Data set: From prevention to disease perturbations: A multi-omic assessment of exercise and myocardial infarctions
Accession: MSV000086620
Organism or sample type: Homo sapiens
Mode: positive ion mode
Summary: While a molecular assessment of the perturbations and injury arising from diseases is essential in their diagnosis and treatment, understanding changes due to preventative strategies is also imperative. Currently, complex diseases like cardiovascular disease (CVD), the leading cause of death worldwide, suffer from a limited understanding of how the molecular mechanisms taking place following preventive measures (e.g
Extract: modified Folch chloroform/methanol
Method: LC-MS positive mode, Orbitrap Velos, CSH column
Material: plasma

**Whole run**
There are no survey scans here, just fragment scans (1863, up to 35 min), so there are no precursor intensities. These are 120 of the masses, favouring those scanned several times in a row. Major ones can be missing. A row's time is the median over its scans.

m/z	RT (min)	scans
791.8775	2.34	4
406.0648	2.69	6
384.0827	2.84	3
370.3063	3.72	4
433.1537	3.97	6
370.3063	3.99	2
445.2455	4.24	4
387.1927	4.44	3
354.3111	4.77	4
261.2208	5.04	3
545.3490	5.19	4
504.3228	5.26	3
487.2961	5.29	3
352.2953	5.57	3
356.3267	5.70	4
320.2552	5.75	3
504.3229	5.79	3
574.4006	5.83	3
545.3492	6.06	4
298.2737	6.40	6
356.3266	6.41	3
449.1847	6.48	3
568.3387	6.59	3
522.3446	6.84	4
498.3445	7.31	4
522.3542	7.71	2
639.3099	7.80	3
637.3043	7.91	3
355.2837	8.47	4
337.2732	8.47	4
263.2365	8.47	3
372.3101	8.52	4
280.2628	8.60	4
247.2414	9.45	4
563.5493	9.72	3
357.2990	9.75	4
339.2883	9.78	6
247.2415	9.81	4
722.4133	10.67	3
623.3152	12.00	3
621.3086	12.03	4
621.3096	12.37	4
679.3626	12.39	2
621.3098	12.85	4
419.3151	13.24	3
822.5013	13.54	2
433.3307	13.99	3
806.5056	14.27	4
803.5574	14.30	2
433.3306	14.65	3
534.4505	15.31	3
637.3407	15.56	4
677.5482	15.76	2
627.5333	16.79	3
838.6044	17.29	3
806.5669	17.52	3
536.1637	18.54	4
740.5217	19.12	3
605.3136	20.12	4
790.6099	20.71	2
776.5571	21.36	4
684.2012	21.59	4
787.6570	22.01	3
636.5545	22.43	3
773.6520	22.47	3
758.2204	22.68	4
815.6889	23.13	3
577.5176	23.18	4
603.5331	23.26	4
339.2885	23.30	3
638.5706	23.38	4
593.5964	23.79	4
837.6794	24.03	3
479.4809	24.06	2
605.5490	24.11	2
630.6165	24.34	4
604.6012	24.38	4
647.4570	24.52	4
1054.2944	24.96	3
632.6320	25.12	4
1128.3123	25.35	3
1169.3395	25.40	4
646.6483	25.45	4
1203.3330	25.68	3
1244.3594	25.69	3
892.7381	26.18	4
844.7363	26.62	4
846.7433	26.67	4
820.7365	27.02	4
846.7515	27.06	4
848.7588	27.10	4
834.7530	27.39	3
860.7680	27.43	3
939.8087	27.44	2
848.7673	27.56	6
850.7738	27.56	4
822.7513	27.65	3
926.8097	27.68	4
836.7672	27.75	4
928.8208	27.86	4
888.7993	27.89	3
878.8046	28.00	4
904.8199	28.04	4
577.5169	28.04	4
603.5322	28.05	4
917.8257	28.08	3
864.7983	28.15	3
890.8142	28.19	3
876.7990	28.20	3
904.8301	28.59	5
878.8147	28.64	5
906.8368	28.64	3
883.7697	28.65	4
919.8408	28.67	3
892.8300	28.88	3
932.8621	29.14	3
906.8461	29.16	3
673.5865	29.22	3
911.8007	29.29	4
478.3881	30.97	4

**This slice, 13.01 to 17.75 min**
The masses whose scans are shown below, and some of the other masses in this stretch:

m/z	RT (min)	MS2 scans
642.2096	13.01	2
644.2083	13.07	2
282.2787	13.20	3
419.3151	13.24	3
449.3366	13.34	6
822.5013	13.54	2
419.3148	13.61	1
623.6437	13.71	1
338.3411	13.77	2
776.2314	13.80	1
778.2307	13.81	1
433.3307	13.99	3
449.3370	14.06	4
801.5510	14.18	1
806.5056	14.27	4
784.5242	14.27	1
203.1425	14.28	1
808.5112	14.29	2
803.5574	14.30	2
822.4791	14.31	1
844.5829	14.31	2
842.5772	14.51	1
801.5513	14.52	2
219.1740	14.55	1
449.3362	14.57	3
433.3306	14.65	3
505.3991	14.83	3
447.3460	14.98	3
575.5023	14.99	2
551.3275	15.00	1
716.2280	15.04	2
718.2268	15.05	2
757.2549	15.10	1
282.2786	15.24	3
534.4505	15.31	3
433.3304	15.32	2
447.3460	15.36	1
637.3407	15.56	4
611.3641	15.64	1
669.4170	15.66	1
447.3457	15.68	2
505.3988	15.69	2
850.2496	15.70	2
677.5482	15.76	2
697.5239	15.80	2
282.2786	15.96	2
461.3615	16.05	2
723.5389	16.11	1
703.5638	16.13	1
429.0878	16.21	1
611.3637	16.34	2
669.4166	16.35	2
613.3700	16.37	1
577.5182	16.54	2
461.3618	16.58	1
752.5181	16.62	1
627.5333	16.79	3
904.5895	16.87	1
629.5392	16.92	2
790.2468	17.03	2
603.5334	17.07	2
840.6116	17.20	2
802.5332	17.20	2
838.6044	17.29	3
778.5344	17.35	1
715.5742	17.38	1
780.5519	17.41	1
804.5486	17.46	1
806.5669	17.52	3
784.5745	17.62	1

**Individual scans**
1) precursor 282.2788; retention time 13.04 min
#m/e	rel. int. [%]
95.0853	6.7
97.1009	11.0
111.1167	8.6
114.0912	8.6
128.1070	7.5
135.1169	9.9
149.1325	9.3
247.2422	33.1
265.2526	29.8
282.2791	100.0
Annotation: Losses from the precursor: NH3 to 265.2526, H2O + NH3 to 247.2422. Tentatively the lipid FA 18:1 amide (C18H35NO, [M+H]+). Estimated probability 0.61.

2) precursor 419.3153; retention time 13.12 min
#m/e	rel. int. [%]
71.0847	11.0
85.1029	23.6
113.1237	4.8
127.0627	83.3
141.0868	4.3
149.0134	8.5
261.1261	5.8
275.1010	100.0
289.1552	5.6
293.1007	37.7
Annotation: Ion formula probably C26H43O4+. A better scan would help confirm this. Some main peaks are unassigned, so the spectrum may be mixed.

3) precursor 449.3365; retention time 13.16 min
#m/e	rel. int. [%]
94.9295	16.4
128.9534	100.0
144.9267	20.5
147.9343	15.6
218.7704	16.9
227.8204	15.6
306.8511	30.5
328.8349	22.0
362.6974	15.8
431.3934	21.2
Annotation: Composition C26H45N2O4+; not identified further. A better scan would help confirm this.

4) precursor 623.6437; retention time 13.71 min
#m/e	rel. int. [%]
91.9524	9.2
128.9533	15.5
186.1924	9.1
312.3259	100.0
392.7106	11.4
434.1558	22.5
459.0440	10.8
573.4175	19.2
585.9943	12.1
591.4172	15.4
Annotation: Ion formula probably C40H83N2O2+.

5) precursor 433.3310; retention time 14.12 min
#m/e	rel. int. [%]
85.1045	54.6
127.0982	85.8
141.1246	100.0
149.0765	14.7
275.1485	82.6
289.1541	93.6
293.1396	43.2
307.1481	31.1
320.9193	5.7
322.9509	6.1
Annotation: Ion formula probably C27H45O4+. A better scan would help confirm this. Some main peaks are unassigned, so the spectrum may be mixed.

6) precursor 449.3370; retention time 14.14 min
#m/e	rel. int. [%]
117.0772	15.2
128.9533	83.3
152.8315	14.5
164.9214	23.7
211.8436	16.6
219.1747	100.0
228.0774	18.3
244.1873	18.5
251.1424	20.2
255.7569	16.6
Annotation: Ion formula probably C26H45N2O4+. A better scan would help confirm this.

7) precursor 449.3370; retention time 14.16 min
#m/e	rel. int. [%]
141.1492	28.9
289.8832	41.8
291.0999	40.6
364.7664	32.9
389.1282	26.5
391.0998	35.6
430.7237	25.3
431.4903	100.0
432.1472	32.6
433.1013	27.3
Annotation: Ion formula probably C26H45N2O4+. A better scan would help confirm this. Some main peaks are unassigned, so the spectrum may be mixed.

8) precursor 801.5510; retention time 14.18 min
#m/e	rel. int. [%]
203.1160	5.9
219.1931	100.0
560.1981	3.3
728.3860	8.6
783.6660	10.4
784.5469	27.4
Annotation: Ion C48H73N4O6+, likely [M+NH4]+ of C48H69N3O6; structure open. This ion alone may not settle the call. Estimated probability 0.75.

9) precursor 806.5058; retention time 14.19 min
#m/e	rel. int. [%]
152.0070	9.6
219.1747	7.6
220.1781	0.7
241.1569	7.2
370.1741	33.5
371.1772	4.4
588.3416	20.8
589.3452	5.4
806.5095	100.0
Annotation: Tentatively CC(C)Cc1cc(Cn2c(=O)n(Cc3cc(CC(C)C)c(O)c(C(C)(C)C)c3)c(=O)n(Cc3cc(CC(C)C)c(O)c(C(C)(C)C)c3)c2=O)cc(C(C)(C)C)c1O or a related isomer (C48H69N3O6, [M+Na]+). Estimated probability 0.50.

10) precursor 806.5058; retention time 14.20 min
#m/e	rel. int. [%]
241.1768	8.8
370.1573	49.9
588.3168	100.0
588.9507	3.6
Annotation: Ion C48H69N3NaO6+, likely [M+Na]+ of C48H69N3O6; structure open. Estimated probability 0.75. Likely class: Benzene and substituted derivatives. A better scan would help confirm this.

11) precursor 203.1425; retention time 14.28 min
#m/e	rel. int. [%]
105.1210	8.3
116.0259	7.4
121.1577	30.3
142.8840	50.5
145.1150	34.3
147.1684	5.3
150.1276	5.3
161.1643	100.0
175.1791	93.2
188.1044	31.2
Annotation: Unknown.

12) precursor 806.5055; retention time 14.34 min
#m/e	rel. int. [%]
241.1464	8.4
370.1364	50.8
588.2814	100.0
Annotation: Ion formula probably C48H69N3NaO6+. A better scan would help confirm this.

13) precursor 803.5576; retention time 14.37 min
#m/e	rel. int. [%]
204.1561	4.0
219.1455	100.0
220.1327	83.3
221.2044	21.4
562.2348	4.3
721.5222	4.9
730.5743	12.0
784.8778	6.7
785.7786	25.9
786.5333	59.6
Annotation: Losses from the precursor: NH3 to 786.5333. Tentatively Irganox 3114, CC(C)(C)c1cc(Cn2c(=O)n(Cc3cc(C(C)(C)C)c(O)c(C(C)(C)C)c3)c(=O)n(Cc3cc(C(C)(C)C)c(O)c(C(C)(C)C)c3)c2=O)cc(C(C)(C)C)c1O or a related isomer (C48H69N3O6, [M+NH4]+). The selected precursor is its M+2 isotope peak. Estimated probability 0.54.

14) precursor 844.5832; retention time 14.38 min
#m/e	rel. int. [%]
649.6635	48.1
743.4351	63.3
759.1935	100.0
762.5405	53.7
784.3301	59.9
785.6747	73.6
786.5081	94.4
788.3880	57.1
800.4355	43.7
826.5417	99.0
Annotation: Ion formula probably C49H83NO8P+. A better scan would help confirm this. Some main peaks are unassigned, so the spectrum may be mixed.

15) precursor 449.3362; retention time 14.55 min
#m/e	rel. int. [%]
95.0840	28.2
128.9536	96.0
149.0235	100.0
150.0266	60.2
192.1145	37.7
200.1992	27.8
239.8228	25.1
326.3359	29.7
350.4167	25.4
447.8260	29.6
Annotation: Ion formula probably C26H45N2O4+.

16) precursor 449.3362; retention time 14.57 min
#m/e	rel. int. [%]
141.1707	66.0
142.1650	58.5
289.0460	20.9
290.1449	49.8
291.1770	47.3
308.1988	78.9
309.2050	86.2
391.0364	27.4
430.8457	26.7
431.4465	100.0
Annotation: Ion formula probably C26H45N2O4+. A better scan would help confirm this. Some main peaks are unassigned, so the spectrum may be mixed.

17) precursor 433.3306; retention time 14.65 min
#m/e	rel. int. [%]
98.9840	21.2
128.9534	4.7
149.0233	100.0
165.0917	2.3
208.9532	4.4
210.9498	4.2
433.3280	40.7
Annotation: Ion formula probably C27H45O4+. Estimated probability 0.58.
Possible structures for C27H44O4 [M+H]+ (probability):
  16% 2-O-decyl 1-O-nonyl benzene-1,2-dicarboxylate, CCCCCCCCCCOC(=O)c1ccccc1C(=O)OCCCCCCCCC
  84% none of these

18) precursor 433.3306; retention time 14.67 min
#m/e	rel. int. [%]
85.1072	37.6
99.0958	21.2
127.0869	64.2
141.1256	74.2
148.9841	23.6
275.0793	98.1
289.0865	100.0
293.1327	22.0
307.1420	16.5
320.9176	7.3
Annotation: Ion formula probably C27H45O4+. A better scan would help confirm this. Some main peaks are unassigned, so the spectrum may be mixed.

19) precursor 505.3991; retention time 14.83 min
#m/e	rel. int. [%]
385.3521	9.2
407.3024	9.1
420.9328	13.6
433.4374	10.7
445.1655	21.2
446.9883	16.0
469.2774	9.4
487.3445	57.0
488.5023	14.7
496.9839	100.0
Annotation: Ion formula probably C30H53N2O4+. A better scan would help confirm this.

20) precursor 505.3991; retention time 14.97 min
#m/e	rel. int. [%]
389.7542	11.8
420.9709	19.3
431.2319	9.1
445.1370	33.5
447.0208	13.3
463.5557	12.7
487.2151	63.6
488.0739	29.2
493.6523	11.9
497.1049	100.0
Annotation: Ion formula probably C30H53N2O4+. A better scan would help confirm this.

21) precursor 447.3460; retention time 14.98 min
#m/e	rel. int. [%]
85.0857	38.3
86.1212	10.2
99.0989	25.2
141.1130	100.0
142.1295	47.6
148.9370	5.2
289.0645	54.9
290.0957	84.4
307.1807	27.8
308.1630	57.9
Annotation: Ion formula probably C28H47O4+. A better scan would help confirm this. Some main peaks are unassigned, so the spectrum may be mixed.

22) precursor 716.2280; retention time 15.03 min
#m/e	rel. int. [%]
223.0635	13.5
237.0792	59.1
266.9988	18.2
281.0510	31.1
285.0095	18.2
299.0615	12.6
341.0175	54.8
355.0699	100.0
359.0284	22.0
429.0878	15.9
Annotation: Unknown.

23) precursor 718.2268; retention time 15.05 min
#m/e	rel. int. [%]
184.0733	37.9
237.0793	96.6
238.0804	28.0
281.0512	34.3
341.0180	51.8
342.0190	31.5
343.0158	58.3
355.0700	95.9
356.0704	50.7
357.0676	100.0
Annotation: No confident match or formula.

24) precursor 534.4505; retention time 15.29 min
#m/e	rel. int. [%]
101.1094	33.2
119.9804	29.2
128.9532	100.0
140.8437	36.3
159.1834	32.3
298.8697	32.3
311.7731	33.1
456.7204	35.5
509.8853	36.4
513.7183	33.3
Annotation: Ion formula probably C33H60NO4+. A better scan would help confirm this. Some main peaks are unassigned, so the spectrum may be mixed.

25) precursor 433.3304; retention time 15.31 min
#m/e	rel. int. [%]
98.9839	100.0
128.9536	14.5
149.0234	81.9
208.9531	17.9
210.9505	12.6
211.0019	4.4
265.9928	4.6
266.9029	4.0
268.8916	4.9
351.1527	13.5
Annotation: Ion formula probably C27H45O4+. Some main peaks are unassigned, so the spectrum may be mixed.

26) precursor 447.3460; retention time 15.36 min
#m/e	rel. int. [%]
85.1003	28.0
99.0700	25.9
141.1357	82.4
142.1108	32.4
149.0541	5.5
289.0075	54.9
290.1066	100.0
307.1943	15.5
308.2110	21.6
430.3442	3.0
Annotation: Ion formula probably C28H47O4+. A better scan would help confirm this. Some main peaks are unassigned, so the spectrum may be mixed.

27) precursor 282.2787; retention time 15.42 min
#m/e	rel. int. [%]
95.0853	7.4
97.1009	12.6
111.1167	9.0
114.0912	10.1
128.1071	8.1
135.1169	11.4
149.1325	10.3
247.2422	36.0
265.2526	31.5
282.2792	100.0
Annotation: Losses from the precursor: NH3 to 265.2526, H2O + NH3 to 247.2422. Tentatively the lipid FA 18:1 amide (C18H35NO, [M+H]+). Estimated probability 0.61.

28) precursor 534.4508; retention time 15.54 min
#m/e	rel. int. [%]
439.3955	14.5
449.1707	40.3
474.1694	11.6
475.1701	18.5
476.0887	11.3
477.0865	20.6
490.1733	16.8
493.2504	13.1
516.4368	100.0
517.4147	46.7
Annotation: Ion formula probably C33H60NO4+.

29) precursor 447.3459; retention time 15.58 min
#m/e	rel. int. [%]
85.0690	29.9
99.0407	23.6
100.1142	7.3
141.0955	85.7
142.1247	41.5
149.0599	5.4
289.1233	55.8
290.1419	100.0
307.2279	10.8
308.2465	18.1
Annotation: Ion formula probably C28H47O4+. A better scan would help confirm this. Some main peaks are unassigned, so the spectrum may be mixed.

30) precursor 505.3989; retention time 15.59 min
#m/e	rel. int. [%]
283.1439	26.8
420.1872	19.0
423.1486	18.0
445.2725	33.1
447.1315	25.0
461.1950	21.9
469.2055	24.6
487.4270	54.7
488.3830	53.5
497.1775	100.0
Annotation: Likely siloxane background ion. A better scan would help confirm this. Estimated probability 0.93.

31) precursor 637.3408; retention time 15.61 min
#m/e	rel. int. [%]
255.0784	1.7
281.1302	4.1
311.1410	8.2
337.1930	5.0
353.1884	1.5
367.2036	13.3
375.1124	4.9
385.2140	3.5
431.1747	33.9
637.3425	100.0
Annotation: Ranked ion formulas (unconfirmed): C34H55O7P2+ 0.70. The first would be C34H54O7P2 as [M+H]+.

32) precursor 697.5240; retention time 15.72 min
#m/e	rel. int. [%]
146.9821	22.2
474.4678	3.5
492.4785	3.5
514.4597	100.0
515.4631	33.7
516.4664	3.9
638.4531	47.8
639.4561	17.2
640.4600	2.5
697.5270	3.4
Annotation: Lipid SM 32:1;O2 (C37H75N2O6P, [M+Na]+); chains and positions are not fixed. Estimated probability 0.95.

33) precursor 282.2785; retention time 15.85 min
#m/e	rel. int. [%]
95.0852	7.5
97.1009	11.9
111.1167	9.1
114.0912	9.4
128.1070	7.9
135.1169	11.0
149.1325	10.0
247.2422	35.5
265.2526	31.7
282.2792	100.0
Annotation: [M+H]+ of FA 18:1 amide, C18H35NO; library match, given at the level the spectrum supports.

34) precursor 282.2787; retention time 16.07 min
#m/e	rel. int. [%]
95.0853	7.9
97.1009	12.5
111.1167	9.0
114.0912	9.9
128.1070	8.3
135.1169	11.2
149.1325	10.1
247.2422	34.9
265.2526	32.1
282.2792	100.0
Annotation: Lipid FA 18:1 amide (C18H35NO, [M+H]+), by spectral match. Double-bond position and branching are not determined.

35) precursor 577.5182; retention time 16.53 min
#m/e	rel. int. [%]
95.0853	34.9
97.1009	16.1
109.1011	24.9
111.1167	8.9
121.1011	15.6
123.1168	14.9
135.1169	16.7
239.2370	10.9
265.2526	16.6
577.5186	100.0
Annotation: Composition C37H69O4+; not identified further. Estimated probability 1.00.

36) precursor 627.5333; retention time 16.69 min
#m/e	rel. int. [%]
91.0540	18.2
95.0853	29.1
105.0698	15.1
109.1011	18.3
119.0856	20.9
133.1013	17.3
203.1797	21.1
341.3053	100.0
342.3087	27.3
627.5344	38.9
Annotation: Composition C41H71O4+; not identified further. Estimated probability 0.96.

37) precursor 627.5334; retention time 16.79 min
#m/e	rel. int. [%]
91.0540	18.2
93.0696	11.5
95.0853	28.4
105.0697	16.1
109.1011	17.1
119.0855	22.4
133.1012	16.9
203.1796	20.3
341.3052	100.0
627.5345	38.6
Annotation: Composition C41H71O4+; not identified further. Estimated probability 0.96.

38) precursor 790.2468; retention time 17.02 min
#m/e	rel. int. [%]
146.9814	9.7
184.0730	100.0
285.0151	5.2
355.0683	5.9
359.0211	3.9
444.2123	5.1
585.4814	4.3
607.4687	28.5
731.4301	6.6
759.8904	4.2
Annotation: Likely siloxane background ion. A better scan would help confirm this. Estimated probability 0.93.

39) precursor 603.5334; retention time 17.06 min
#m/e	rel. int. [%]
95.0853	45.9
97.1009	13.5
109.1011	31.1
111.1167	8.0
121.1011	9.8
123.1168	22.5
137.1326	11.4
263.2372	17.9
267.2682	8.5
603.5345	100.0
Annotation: Ion C39H71O4+, likely [M+H-H2O]+ of C39H72O5; structure open. Estimated probability 0.92. Likely class: Glycerolipids.

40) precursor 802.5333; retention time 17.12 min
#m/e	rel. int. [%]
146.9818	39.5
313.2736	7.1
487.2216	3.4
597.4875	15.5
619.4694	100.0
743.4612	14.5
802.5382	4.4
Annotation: Ion C44H78NNaO8P+, likely [M+Na]+ of C44H78NO8P; structure open. Estimated probability 0.99.

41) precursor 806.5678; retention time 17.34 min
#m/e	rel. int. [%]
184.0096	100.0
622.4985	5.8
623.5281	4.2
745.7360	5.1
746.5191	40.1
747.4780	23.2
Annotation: Ion formula probably C46H81NO8P+. A better scan would help confirm this.

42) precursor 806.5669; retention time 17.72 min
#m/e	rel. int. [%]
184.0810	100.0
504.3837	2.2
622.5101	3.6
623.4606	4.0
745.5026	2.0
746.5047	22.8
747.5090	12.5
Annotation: Ion formula probably C46H81NO8P+.

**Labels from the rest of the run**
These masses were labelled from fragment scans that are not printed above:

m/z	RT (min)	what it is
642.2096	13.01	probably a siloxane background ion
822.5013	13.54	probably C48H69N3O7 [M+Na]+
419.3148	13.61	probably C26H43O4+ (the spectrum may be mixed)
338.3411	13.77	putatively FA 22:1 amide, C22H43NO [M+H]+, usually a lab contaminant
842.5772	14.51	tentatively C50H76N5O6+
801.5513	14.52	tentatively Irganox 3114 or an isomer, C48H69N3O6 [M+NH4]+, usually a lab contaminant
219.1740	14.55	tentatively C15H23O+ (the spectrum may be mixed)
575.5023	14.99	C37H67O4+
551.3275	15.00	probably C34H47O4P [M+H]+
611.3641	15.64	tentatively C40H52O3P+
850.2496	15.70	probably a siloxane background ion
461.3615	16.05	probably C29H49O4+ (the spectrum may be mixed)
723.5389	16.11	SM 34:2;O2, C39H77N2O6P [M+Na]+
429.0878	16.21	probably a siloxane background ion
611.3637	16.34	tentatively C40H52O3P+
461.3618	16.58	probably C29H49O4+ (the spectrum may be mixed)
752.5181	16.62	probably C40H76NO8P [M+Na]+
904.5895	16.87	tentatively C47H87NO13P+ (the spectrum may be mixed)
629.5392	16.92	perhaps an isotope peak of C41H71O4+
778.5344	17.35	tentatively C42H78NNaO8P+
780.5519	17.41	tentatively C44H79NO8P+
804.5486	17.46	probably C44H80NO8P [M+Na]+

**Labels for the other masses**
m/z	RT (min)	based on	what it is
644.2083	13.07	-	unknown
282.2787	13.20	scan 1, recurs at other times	tentatively FA 18:1 amide, C18H35NO [M+H]+, usually a lab contaminant (perhaps background, or a peak's tail)
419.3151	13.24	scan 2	tentatively C26H43O4+ (the spectrum may be mixed)
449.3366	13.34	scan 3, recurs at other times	probably C26H45N2O4+ (perhaps background, or a peak's tail)
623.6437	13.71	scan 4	tentatively C40H83N2O2+
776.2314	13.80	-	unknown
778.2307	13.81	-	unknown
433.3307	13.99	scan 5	tentatively C27H45O4+ (the spectrum may be mixed)
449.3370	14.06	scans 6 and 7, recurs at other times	tentatively C26H45N2O4+ (perhaps background, or a peak's tail)
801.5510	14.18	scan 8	probably C48H69N3O6 [M+NH4]+
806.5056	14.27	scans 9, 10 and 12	tentatively CC(C)Cc1cc(Cn2c(=O)n(Cc3cc(CC(C)C)c(O)c(C(C)(C)C)c3)c(=O)n(Cc3cc(CC(C)C)c(O)c(C(C)(C)C)c3)c2=O)cc(C(C)(C)C)c1O or an isomer, C48H69N3O6 [M+Na]+, usually a lab contaminant
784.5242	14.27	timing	probably [M+H]+ of the molecule that gives 806.5056 (C48H69N3O6), usually a lab contaminant
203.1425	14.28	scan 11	unknown
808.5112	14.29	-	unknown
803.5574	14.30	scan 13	perhaps an isotope peak of C48H73N4O6+
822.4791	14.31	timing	probably [M+K]+ of the molecule that gives 806.5056 (C48H69N3O6), usually a lab contaminant
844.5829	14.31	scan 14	tentatively C49H83NO8P+ (the spectrum may be mixed)
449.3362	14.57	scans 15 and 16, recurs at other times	tentatively C26H45N2O4+ (perhaps background, or a peak's tail)
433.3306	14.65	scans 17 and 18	tentatively C27H45O4+
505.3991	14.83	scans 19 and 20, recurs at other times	tentatively C30H53N2O4+ (perhaps background, or a peak's tail)
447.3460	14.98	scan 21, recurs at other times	tentatively C28H47O4+ (the spectrum may be mixed) (perhaps background, or a peak's tail)
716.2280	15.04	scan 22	unknown
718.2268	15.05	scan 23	unknown
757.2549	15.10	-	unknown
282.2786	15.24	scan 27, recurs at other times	tentatively FA 18:1 amide, C18H35NO [M+H]+, usually a lab contaminant (perhaps background, or a peak's tail)
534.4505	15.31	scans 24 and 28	tentatively C33H60NO4+ (the spectrum may be mixed)
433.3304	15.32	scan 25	tentatively C27H45O4+ (the spectrum may be mixed)
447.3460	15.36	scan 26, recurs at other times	tentatively C28H47O4+ (the spectrum may be mixed) (perhaps background, or a peak's tail)
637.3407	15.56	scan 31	unknown
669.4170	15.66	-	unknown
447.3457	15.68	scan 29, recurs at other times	tentatively C28H47O4+ (the spectrum may be mixed) (perhaps background, or a peak's tail)
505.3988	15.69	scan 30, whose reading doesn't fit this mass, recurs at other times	unknown (perhaps background, or a peak's tail)
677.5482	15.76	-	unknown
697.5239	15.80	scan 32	SM 32:1;O2, C37H75N2O6P [M+Na]+
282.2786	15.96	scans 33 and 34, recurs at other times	putatively FA 18:1 amide, C18H35NO [M+H]+, usually a lab contaminant (perhaps background, or a peak's tail)
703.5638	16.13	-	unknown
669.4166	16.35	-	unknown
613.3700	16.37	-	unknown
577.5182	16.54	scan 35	C37H69O4+
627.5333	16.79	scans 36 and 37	C41H71O4+
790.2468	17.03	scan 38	probably a siloxane background ion
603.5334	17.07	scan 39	probably C39H72O5 [M+H-H2O]+
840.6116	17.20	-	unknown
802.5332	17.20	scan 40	probably C44H78NO8P [M+Na]+
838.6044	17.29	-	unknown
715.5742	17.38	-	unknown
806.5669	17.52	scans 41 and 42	tentatively C46H81NO8P+
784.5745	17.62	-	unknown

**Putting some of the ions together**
- At 14.27 min, 3 masses probably come from one molecule, tentatively CC(C)Cc1cc(Cn2c(=O)n(Cc3cc(CC(C)C)c(O)c(C(C)(C)C)c3)c(=O)n(Cc3cc(CC(C)C)c(O)c(C(C)(C)C)c3)c2=O)cc(C(C)(C)C)c1O or an isomer (C48H69N3O6), usually a lab contaminant: 806.5056 [M+Na]+, 784.5242 [M+H]+ and 822.4791 [M+K]+.